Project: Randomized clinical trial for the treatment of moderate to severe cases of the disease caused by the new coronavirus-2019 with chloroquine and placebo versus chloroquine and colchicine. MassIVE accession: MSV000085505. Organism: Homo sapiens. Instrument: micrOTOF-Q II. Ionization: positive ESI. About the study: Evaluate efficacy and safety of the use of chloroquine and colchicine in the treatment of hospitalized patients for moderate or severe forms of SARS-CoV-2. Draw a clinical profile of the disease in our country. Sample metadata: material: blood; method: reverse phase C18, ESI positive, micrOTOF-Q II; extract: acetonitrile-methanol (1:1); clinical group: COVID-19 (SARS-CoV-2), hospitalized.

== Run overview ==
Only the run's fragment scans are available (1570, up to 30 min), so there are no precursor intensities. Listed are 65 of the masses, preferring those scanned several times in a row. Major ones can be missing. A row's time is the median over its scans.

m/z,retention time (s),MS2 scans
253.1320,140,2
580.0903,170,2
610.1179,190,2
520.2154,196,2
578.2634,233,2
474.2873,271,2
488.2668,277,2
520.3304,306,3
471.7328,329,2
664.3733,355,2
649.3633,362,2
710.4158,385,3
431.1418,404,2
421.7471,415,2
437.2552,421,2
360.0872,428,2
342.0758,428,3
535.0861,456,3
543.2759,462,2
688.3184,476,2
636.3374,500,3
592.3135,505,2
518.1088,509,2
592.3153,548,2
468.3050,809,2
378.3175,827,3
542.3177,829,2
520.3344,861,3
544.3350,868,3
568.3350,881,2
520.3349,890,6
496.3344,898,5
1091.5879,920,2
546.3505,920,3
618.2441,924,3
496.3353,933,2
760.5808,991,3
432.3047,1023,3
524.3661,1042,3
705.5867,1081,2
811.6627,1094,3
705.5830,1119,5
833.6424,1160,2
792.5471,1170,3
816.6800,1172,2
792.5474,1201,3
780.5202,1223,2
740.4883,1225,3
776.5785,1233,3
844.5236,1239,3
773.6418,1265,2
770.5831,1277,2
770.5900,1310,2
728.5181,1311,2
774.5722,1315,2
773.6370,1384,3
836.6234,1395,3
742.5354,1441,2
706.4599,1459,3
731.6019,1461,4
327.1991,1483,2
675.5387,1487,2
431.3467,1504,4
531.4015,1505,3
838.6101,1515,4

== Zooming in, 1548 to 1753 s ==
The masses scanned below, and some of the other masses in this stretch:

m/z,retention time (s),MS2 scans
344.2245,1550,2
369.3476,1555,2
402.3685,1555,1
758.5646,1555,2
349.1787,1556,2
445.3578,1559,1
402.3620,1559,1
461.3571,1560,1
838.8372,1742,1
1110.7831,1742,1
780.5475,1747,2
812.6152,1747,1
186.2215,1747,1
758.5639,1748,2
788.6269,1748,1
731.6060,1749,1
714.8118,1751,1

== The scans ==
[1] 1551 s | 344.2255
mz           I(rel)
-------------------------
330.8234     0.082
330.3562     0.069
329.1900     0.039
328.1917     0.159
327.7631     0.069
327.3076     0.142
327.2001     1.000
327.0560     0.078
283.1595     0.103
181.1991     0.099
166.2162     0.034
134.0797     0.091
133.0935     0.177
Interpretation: Formula candidates: C18H34NO3S+ 0.35. Mass differences fit NH3 to 327.2001. By mass alone: 134.0797 C5H12NO3+.

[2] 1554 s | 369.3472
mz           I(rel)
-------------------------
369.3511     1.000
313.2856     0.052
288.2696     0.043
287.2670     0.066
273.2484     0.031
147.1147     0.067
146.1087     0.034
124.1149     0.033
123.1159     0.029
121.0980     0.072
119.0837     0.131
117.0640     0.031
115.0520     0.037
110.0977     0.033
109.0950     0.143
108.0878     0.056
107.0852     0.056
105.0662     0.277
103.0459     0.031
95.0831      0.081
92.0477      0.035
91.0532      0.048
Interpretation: Mass differences fit C4H8 to 313.2856. By mass alone: 117.0640 C4H9N2O2+.

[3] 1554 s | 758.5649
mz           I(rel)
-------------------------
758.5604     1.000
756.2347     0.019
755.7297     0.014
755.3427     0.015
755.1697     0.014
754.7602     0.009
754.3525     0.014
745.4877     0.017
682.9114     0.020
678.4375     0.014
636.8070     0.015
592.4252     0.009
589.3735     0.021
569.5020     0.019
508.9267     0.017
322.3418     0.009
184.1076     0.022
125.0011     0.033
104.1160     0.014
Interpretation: Likely the lipid PC 34:2 (C42H80NO8P, [M+H]+).

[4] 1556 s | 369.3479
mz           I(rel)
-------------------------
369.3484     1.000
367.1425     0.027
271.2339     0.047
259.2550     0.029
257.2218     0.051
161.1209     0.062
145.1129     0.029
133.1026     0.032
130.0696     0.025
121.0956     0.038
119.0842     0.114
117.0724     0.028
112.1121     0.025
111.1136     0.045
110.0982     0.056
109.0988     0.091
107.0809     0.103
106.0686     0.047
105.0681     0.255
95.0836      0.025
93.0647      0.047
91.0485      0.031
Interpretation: Ion formula probably C27H45+. This spectrum alone may not be enough to confirm it.

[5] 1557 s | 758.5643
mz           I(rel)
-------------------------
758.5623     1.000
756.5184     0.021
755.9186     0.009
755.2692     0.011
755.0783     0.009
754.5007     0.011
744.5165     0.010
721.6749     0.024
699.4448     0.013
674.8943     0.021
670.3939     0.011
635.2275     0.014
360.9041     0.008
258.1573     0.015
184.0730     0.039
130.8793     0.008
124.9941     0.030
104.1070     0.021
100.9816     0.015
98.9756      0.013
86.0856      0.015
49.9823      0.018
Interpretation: Fragments are those of a phosphatidylcholine. Mass fits PC 34:2, C42H80NO8P, as [M+H]+. Sum composition; the individual chains are not resolved.
Peaks:
758.5623 C42H81NO8P+ (precursor)
184.0730 C5H15NO4P+
104.1070 C5H14NO+

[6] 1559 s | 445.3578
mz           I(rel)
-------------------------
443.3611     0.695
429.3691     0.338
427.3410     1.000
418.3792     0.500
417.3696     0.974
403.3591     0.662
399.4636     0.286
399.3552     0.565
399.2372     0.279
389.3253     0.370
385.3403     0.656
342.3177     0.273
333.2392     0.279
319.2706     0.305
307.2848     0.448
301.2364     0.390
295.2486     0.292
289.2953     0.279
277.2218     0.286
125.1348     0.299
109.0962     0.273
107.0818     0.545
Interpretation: Mass differences fit CH2O2 to 399.3552, C2H4O2 to 385.3403.

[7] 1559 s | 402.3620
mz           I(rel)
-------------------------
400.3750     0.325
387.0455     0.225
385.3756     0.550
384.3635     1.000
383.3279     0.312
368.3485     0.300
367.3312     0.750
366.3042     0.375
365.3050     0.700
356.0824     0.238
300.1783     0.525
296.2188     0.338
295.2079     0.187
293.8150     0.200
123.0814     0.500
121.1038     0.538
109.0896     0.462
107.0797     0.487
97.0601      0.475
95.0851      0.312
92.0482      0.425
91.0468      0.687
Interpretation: By mass alone: 123.0814 C8H11O+, 107.0797 C3H11N2O2+.

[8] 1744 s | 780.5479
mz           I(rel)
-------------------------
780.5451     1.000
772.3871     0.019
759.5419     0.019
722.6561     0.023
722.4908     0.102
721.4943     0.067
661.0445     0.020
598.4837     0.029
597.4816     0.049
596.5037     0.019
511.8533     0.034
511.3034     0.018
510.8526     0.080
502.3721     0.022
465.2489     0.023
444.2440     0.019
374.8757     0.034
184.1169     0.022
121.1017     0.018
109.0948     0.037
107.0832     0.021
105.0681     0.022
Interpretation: Ion formula probably C42H80NNaO8P+.
Peaks:
780.5451 C42H80NNaO8P+ (precursor)
444.2440 C20H40NNaO6P+
121.1017 C9H13+

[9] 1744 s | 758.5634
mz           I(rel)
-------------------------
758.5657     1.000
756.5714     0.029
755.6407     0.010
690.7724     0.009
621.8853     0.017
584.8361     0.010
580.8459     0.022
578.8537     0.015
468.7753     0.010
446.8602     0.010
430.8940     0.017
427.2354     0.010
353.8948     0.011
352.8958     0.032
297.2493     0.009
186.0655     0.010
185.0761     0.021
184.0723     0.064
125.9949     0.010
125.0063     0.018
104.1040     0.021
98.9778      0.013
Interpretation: Fragments are those of a phosphatidylcholine. Mass fits PC 34:2, C42H80NO8P, as [M+H]+.
Peaks:
758.5657 C42H81NO8P+ (precursor)
184.0723 C5H15NO4P+
125.9949 CH5NO4P+

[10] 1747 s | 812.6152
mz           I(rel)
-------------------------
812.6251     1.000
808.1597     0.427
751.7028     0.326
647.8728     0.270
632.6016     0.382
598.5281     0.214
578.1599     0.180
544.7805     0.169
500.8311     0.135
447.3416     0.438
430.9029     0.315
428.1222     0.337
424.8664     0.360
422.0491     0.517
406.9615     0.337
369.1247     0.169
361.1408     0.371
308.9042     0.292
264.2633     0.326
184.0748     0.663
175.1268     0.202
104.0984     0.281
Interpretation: [M+H]+ of PC 38:3, C46H86NO8P (rule-based lipid annotation). Sum composition; the individual chains are not resolved.
Peaks:
184.0748 C12H10NO+

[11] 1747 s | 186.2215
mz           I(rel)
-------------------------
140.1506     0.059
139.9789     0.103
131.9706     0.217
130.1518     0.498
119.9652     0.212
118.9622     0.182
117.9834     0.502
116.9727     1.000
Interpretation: Ion formula probably C12H28N+. Some main peaks are unassigned, so the spectrum may be mixed.

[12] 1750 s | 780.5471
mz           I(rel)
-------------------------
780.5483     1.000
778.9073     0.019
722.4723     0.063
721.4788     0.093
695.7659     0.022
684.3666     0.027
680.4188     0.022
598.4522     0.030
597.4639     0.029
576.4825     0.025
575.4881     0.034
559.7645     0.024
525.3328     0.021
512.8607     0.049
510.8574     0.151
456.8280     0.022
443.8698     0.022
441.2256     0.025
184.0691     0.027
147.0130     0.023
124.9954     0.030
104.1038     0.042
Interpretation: Comes out with scan 9, and the two masses fit one molecule, C42H80NO8P, as [M+H]+ there and [M+Na]+ here. The ion is then C42H80NNaO8P+.

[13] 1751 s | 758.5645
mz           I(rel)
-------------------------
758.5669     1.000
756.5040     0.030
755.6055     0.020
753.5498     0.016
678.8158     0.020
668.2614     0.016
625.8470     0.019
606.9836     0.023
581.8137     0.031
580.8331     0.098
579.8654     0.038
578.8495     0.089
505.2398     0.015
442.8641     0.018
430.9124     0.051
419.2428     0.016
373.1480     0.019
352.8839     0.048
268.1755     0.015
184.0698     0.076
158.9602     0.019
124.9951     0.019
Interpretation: Ion formula probably C42H81NO8P+.

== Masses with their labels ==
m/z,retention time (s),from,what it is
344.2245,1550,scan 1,unknown
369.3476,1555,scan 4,tentatively C27H45+
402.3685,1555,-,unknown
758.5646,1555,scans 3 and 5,"likely PC 34:2, C42H80NO8P [M+H]+"
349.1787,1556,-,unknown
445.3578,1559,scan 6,unknown
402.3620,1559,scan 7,unknown
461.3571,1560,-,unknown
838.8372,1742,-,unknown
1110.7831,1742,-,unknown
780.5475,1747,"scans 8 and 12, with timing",probably [M+Na]+ of the molecule that gives 758.5639 (PC 34:2)
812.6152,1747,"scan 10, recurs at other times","PC 38:3, C46H86NO8P [M+H]+ (perhaps background, or a peak's tail)"
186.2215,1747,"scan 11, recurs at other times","tentatively C12H28N+ (the spectrum may be mixed) (perhaps background, or a peak's tail)"
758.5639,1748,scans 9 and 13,"PC 34:2, C42H80NO8P [M+H]+"
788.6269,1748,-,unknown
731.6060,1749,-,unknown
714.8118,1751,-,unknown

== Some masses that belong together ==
- At 1748 s, 2 masses probably come from one molecule, PC 34:2 (C42H80NO8P): 758.5639 [M+H]+ and 780.5475 [M+Na]+.